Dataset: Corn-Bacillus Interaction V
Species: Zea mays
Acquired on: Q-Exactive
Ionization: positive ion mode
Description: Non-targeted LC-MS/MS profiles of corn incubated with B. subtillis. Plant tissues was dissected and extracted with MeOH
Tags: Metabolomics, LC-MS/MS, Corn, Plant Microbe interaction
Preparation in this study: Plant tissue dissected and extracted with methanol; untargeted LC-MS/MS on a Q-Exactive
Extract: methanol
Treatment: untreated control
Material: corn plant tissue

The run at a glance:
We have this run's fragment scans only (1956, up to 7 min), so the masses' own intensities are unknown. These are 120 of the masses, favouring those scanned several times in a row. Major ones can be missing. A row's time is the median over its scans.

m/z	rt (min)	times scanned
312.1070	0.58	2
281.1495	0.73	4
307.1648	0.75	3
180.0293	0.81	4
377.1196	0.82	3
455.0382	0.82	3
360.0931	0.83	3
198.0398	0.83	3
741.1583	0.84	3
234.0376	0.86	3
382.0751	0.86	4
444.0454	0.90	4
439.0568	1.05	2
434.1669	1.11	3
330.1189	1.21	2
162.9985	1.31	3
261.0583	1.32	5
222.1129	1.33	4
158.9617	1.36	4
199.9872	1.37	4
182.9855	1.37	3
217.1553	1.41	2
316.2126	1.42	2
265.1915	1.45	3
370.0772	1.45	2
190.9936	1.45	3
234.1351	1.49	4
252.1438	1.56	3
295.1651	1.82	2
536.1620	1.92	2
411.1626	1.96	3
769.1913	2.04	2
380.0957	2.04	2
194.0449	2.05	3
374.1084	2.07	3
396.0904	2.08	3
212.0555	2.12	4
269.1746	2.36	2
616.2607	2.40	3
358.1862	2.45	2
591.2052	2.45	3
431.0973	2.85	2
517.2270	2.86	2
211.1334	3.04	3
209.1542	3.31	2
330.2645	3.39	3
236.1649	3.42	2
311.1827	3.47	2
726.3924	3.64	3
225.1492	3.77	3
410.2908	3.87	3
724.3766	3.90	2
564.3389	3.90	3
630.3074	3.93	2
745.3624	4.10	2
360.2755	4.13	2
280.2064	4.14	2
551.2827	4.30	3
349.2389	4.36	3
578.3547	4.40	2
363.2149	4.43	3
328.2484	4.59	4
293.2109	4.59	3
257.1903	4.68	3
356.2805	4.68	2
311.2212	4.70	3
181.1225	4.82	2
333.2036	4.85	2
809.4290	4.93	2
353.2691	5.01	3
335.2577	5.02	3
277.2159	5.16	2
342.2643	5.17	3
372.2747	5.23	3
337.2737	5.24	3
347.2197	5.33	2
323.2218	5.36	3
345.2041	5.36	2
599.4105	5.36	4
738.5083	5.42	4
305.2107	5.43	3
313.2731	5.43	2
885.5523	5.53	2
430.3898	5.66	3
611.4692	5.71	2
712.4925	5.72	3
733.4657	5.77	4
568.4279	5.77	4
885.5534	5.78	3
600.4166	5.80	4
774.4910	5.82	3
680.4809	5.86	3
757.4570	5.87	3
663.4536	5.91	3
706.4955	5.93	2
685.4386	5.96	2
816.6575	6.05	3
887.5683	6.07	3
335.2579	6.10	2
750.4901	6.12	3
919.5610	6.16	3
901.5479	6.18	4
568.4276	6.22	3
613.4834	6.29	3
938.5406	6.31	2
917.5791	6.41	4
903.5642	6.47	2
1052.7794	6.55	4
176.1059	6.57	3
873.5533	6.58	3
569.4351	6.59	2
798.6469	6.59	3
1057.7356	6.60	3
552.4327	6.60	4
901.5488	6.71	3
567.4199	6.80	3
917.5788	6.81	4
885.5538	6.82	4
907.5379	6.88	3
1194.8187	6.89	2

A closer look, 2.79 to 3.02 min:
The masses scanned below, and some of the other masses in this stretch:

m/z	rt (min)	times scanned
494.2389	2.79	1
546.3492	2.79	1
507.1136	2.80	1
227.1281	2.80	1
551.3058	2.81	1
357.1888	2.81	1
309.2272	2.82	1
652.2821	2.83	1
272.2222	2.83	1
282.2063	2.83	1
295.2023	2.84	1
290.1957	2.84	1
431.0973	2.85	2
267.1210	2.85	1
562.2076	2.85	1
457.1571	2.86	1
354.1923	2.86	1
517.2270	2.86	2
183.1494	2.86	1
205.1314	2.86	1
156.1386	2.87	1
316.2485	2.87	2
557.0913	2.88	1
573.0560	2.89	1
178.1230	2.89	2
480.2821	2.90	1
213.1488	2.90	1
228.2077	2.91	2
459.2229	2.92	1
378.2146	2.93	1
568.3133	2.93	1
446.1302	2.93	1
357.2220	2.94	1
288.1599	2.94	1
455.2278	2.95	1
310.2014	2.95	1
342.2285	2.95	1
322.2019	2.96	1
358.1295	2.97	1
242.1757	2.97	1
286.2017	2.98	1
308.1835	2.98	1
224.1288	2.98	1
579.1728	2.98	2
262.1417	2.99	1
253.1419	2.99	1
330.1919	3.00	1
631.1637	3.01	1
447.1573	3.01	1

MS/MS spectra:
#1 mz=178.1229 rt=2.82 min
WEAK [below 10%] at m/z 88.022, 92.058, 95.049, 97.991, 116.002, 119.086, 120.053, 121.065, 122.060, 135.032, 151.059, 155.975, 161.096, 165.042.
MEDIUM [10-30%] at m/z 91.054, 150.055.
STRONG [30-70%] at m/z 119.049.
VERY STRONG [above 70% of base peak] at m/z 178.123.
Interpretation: Ion formula C11H16NO+; adduct and structure open.
Fragment ions: 178.123 C11H16NO+ precursor; 161.096 C11H13O+ (NH3 lost); 119.049 C8H7O+ (C3H9N lost); 91.054 C7H7+ (C4H9NO lost)

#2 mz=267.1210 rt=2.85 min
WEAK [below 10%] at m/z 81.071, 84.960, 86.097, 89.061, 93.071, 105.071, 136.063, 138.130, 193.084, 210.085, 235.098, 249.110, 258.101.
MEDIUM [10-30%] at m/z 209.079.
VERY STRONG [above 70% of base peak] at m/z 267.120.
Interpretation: Likely formula C12H20O5 ([M+Na]+, ion C12H20NaO5+).
Fragment ions: 267.120 C12H20NaO5+ precursor; 249.110 C12H18NaO4+ (H2O lost); 209.079 C9H14NaO4+ (C3H6O lost); 193.084 C9H14NaO3+ (C3H6O2 lost); 93.071 C7H9+; 81.071 C6H9+

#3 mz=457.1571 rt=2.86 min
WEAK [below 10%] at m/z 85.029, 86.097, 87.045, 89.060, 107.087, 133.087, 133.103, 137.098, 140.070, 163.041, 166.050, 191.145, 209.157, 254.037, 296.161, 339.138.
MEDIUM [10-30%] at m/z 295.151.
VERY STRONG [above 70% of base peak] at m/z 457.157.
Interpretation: Likely formula C21H26N2O8 ([M+Na]+, ion C21H26N2NaO8+). This ion alone may not settle the call.
Fragment ions: 457.157 C21H26N2NaO8+ precursor; 296.161 C17H23NNaO2+; 166.050 C8H8NO3+; 140.070 C7H10NO2+; 89.060 C4H9O2+; 87.045 C4H7O2+; 86.097 C5H12N+; 85.029 C4H5O2+

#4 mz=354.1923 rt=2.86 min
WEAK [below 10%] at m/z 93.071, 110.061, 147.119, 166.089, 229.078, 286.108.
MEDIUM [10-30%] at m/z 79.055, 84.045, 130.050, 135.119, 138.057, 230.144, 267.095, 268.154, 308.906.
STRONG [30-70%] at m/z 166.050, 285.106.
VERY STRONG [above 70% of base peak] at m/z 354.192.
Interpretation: Low-mass fragments fit 130.050 C5H8NO3+, 84.045 C4H6NO+. Possible markers: 84.045 (glutamate or glutamine fragment).

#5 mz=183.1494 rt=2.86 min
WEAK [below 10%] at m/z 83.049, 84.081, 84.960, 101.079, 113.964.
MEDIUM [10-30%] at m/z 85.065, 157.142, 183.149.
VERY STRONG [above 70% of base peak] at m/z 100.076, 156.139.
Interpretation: Likely formula C10H18N2O ([M+H]+, ion C10H19N2O+).
Fragment ions: 183.149 C10H19N2O+ precursor; 156.139 C9H18NO+ (HCN lost); 100.076 C5H10NO+ (C5H9N lost); 85.065 C5H9O+ (C5H10N2 lost); 83.049 C5H7O+

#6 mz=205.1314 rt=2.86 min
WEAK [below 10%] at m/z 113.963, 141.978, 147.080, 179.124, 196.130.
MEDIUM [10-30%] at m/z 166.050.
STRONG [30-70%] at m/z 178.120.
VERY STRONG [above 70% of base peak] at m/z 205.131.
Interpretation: Comes out with scan 5, and the two masses fit one molecule, C10H18N2O, as [M+H]+ there and [M+Na]+ here. So this ion is probably C10H18N2NaO+.
Fragment ions: 205.131 C10H18N2NaO+ precursor; 178.120 C9H17NNaO+ (HCN lost)

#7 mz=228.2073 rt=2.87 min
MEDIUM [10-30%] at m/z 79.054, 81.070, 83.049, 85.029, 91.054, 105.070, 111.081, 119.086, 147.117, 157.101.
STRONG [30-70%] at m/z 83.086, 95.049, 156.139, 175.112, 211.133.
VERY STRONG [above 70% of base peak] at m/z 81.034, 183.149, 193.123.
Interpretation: Ion formula probably C12H26N3O+. A better scan would help confirm this.
Fragment ions: 183.149 C10H19N2O+ (C2H7N lost); 156.139 C9H18NO+ (C3H8N2 lost); 119.086 C9H11+; 111.081 C7H11O+; 105.070 C8H9+; 95.049 C6H7O+; 91.054 C7H7+; 83.086 C6H11+; 83.049 C5H7O+; 81.070 C6H9+; 81.034 C5H5O+; 79.054 C6H7+

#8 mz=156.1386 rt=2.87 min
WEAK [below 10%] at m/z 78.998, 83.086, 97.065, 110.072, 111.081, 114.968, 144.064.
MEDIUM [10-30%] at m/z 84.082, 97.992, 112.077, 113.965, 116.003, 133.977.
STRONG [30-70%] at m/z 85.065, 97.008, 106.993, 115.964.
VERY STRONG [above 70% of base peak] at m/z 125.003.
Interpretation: Ion formula C9H18NO+; adduct and structure open. Possibly formed in the source. Some main peaks are unassigned, so the spectrum may be mixed.

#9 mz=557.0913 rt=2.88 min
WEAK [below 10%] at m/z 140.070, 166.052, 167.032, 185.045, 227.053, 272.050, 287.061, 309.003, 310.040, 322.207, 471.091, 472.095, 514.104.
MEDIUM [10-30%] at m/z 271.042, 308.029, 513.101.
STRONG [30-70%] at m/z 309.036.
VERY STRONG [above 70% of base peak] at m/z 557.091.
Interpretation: Level 3: related to the [M+Na]+ ion of Quercetin 3-O-malonylglucoside, O=C(O)CC(=O)OCC1OC(Oc2c(-c3ccc(O)c(O)c3)oc3cc(O)cc(O)c3c2=O)C(O)C(O)C1O, with -O (-15.9949 Da). Formula C24H22O14, [M+Na]+. Reads as one oxygen fewer (a deoxy form). The formula is firmer than the structure.
Fragment ions: 557.091 C24H22NaO14+ precursor; 513.101 C23H22NaO12+ (CO2 lost); 471.091 C21H20NaO11+ (C3H2O3 lost); 309.036 C15H10NaO6+; 308.029 C15H9NaO6+•; 287.061 C8H15O11+; 271.042 C9H12NaO8+; 227.053 C8H12NaO6+; 185.045 C8H9O5+; 167.032 C6H8NaO4+

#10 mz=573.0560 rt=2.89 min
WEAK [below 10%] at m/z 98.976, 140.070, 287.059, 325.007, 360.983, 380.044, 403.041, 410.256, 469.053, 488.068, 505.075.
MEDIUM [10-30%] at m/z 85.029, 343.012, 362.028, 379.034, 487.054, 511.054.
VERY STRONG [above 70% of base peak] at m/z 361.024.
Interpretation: Precursor loses C3H2O3 to 487.054. Low-mass fragments fit 85.029 C4H5O2+.

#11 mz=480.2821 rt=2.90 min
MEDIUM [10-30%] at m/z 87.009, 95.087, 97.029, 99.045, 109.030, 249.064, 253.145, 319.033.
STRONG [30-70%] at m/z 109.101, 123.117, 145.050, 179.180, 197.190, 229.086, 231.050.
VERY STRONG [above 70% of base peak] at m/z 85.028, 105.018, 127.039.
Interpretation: Ion formula C22H42NO10+; adduct and structure open.
Fragment ions: 253.145 C14H21O4+; 249.064 C12H11NO5+•; 231.050 C9H11O7+; 229.086 C14H13O3+; 197.190 C13H25O+; 179.180 C13H23+; 145.050 C6H9O4+; 127.039 C6H7O3+; 123.117 C9H15+; 109.101 C8H13+; 105.018 C3H5O4+; 99.045 C5H7O2+; 97.029 C5H5O2+; 95.087 C7H11+; 87.009 C3H3O3+; 85.028 C4H5O2+

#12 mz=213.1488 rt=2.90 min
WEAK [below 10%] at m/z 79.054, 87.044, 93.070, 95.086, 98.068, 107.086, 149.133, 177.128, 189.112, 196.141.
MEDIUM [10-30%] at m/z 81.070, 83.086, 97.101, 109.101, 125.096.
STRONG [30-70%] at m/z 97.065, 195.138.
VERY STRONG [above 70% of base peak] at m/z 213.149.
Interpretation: Ion formula C12H21O3+; adduct and structure open.
Fragment ions: 213.149 C12H21O3+ precursor; 195.138 C12H19O2+ (H2O lost); 177.128 C12H17O+ (2 H2O lost); 149.133 C11H17+ (CH2O2 + H2O lost); 125.096 C8H13O+ (C4H8O2 lost); 109.101 C8H13+; 107.086 C8H11+; 97.101 C7H13+; 97.065 C6H9O+; 95.086 C7H11+; 93.070 C7H9+; 87.044 C4H7O2+; 83.086 C6H11+; 81.070 C6H9+; 79.054 C6H7+

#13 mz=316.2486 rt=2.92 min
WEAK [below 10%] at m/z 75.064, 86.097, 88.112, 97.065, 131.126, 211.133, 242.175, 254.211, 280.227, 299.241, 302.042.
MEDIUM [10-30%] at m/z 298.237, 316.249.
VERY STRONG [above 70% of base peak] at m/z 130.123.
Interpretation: Ion formula C17H34NO4+; adduct and structure open.
Fragment ions: 316.249 C17H34NO4+ precursor; 298.237 C17H32NO3+ (H2O lost); 130.123 C7H16NO+

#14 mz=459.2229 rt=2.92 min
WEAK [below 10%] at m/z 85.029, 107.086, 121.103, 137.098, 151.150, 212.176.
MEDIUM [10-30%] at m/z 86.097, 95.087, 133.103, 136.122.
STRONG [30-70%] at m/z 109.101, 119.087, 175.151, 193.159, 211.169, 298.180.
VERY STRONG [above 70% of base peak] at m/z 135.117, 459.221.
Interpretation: Precursor loses C12H20O10 to 135.117. Low-mass fragments fit 135.117 C10H15+, 109.101 C8H13+, 107.086 C8H11+, 86.097 C5H12N+, 85.029 C4H5O2+. Possible markers: 86.097 (leucine or isoleucine immonium).

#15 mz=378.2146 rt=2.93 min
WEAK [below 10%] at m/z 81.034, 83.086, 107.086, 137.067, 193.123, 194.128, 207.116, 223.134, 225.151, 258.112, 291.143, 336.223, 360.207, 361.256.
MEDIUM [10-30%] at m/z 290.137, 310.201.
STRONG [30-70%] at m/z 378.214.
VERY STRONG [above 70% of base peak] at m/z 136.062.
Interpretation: Ion formula probably C18H28N5O4+.
Structure candidates for C18H27N5O4 [M+H]+, most likely first: COC(=O)CCCCCCCC1OC(n2cnc3c(N)ncnc32)CC1O (in silico): 0.13; something else: 0.87
Fragment ions: 378.214 C18H28N5O4+ precursor; 290.137 C14H18N4O3+•; 193.123 C12H17O2+; 136.062 C5H6N5+; 81.034 C5H5O+

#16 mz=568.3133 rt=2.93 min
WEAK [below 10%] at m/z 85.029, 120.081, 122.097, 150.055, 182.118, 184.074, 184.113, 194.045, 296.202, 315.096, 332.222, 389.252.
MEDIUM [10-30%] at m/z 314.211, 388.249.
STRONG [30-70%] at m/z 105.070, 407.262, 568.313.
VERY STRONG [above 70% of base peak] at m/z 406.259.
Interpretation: Ion formula probably C29H46NO10+.
Fragment ions: 568.313 C29H46NO10+ precursor; 406.259 C23H36NO5+; 388.249 C23H34NO4+; 332.222 C20H30NO3+; 314.211 C20H28NO2+; 296.202 C20H26NO+; 194.045 C9H8NO4+; 184.113 C13H14N+; 150.055 C8H8NO2+; 122.097 C8H12N+; 105.070 C8H9+

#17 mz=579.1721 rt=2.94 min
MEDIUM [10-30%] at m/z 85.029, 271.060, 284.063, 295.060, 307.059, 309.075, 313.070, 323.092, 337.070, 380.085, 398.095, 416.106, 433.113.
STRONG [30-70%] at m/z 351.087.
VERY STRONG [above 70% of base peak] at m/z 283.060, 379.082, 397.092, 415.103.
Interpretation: Tentative: isovitexin 2''-O-rhamnoside (C27H30O14, [M+H]+), CC1OC(OC2C(c3c(O)cc4oc(-c5ccc(O)cc5)cc(=O)c4c3O)OC(CO)C(O)C2O)C(O)C(O)C1O, or a close isomer. Ambiguous: Vitexin-2''-O-rhamnoside (CC1OC(OC2C(c3c(O)cc(O)c4c(=O)cc(-c5ccc(O)cc5)oc34)OC(CO)C(O)C2O)C(O)C(O)C1O) fits too.
Fragment ions: 433.113 C21H21O10+; 415.103 C21H19O9+; 397.092 C21H17O8+; 351.087 C20H15O6+; 337.070 C19H13O6+; 323.092 C19H15O5+; 313.070 C17H13O6+; 309.075 C18H13O5+; 307.059 C18H11O5+; 295.060 C17H11O5+; 283.060 C16H11O5+; 271.060 C15H11O5+; 85.029 C4H5O2+

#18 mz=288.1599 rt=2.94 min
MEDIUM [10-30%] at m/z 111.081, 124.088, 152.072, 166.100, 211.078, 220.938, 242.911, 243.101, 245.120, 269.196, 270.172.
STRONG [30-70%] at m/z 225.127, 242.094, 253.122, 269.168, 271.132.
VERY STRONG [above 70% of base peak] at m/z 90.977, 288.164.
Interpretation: Precursor loses NH3 to 271.132, H2O + NH3 to 253.122, C2H7N to 243.101. Low-mass fragments fit 111.081 C7H11O+.

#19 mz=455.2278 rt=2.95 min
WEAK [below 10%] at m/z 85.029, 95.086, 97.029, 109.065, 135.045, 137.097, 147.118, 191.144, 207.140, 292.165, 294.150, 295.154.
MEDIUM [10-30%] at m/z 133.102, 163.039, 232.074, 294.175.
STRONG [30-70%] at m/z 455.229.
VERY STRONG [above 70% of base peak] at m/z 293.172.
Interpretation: Likely formula C21H36O9 ([M+Na]+, ion C21H36NaO9+). A better scan would help confirm this.
Fragment ions: 455.229 C21H36NaO9+ precursor; 295.154 C16H23O5+; 293.172 C15H26NaO4+; 232.074 C13H12O4+•; 163.039 C9H7O3+; 109.065 C7H9O+

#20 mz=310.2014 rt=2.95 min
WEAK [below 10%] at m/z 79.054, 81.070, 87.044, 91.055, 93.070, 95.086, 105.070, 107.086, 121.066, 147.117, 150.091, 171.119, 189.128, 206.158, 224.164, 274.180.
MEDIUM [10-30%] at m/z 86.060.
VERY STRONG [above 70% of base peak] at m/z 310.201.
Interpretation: Ion formula C17H28NO4+; adduct and structure open.
Fragment ions: 310.201 C17H28NO4+ precursor; 274.180 C17H24NO2+ (2 H2O lost); 224.164 C13H22NO2+ (C4H6O2 lost); 189.128 C13H17O+; 150.091 C9H12NO+; 147.117 C11H15+; 107.086 C8H11+; 105.070 C8H9+; 95.086 C7H11+; 93.070 C7H9+; 91.055 C7H7+; 87.044 C4H7O2+; 86.060 C4H8NO+; 81.070 C6H9+; 79.054 C6H7+

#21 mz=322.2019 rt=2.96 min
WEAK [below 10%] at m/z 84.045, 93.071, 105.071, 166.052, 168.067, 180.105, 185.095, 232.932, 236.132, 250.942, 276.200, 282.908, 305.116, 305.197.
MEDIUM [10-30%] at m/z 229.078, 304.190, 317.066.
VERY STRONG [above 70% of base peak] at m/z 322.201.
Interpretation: Ion formula C18H28NO4+; adduct and structure open.

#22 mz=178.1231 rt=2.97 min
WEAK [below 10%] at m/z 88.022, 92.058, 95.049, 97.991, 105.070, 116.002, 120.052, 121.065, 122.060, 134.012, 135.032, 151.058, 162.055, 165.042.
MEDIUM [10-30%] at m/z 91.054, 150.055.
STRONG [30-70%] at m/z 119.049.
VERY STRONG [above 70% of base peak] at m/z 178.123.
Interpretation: Ion formula C11H16NO+; adduct and structure open.
Fragment ions: 178.123 C11H16NO+ precursor; 119.049 C8H7O+ (C3H9N lost); 105.070 C8H9+ (C3H7NO lost); 91.054 C7H7+ (C4H9NO lost)

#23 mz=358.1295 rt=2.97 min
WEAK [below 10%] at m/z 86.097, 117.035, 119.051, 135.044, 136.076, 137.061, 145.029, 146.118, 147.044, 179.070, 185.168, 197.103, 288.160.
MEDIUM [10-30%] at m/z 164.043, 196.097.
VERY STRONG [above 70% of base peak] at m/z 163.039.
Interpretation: Ion formula probably C19H20NO6+. A better scan would help confirm this.
Structure candidates for C19H19NO6 [M+H]+, most likely first: O=C(O)COc1ccc(CCNC(=O)C=Cc2ccc(O)c(O)c2)cc1: 0.13; something else: 0.87
Fragment ions: 196.097 C10H14NO3+; 179.070 C10H11O3+; 163.039 C9H7O3+; 147.044 C9H7O2+; 145.029 C9H5O2+; 136.076 C8H10NO+; 135.044 C8H7O2+; 86.097 C5H12N+

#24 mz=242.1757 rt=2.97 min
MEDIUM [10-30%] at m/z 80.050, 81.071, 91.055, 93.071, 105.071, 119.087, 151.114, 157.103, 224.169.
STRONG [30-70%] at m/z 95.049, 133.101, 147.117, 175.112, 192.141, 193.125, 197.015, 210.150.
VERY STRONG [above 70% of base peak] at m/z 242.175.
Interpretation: Ion formula C13H24NO3+; adduct and structure open. This ion alone may not settle the call.

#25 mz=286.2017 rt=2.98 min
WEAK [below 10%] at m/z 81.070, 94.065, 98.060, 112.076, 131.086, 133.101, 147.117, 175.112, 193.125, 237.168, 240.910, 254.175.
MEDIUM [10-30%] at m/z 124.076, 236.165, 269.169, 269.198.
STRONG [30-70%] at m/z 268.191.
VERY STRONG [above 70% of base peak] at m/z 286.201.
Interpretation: Ion formula C15H28NO4+; adduct and structure open.
Fragment ions: 286.201 C15H28NO4+ precursor; 268.191 C15H26NO3+ (H2O lost); 254.175 C14H24NO3+ (CH4O lost); 236.165 C14H22NO2+; 175.112 C12H15O+; 147.117 C11H15+; 131.086 C10H11+; 124.076 C7H10NO+; 112.076 C6H10NO+; 98.060 C5H8NO+; 94.065 C6H8N+; 81.070 C6H9+

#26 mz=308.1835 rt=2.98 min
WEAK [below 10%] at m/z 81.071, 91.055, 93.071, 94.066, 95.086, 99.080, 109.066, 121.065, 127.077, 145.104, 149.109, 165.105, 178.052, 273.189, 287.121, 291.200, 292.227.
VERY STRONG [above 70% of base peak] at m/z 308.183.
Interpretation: Ion formula C15H27NNaO4+; adduct and structure open. This ion alone may not settle the call.

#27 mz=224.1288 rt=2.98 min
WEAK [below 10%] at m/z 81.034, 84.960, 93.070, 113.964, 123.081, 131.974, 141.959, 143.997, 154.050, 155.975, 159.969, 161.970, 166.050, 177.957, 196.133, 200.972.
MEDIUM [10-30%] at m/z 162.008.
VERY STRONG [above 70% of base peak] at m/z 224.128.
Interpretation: Ion formula probably C12H18NO3+. The call may need more than this one scan.

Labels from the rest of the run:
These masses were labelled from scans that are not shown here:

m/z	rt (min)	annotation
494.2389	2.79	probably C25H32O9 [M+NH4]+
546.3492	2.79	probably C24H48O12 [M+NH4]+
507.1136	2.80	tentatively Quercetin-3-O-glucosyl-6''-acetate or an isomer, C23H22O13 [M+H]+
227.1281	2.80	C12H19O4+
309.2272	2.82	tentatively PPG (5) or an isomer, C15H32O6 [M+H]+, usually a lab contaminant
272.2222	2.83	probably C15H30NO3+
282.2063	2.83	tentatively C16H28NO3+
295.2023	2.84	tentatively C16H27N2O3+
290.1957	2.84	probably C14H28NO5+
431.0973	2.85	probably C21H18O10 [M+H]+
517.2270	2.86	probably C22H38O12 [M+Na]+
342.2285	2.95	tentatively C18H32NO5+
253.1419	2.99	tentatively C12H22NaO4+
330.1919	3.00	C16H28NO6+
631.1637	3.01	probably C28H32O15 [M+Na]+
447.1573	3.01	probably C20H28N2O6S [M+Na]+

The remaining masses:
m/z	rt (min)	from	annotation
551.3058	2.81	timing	probably [M+Na]+ of the molecule that gives 546.3492 (C24H48O12)
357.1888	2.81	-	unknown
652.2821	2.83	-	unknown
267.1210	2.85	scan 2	probably C12H20O5 [M+Na]+
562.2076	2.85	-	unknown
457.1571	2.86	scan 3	probably C21H26N2O8 [M+Na]+
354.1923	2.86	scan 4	unknown
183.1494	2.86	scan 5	probably C10H18N2O [M+H]+
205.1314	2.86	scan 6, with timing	probably [M+Na]+ of the molecule that gives 183.1494 (C10H18N2O)
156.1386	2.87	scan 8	probably C9H18NO+ (the spectrum may be mixed)
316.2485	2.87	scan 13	C17H34NO4+
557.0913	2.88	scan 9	probably C24H22O14 [M+Na]+
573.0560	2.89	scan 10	unknown
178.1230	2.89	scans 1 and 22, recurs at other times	C11H16NO+ (perhaps background, or a peak's tail)
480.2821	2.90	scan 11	C22H42NO10+
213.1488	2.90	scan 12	C12H21O3+
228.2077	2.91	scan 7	tentatively C12H26N3O+
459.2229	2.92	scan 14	unknown
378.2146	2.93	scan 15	tentatively C18H28N5O4+
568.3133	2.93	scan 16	tentatively C29H46NO10+
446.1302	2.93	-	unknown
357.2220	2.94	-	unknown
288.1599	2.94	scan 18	unknown
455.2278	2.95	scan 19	probably C21H36O9 [M+Na]+
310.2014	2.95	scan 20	C17H28NO4+
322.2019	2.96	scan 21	probably C18H28NO4+
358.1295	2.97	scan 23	tentatively C19H20NO6+
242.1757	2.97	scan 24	probably C13H24NO3+
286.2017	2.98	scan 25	C15H28NO4+
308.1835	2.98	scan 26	probably C15H27NNaO4+
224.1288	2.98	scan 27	tentatively C12H18NO3+
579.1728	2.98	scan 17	tentatively isovitexin 2''-O-rhamnoside or an isomer, C27H30O14 [M+H]+
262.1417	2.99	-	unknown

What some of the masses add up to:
- At 2.79 min, 2 masses probably come from one molecule, C24H48O12: 546.3492 [M+NH4]+ and 551.3058 [M+Na]+.
- At 2.86 min, 2 masses probably come from one molecule, C10H18N2O: 183.1494 [M+H]+ and 205.1314 [M+Na]+.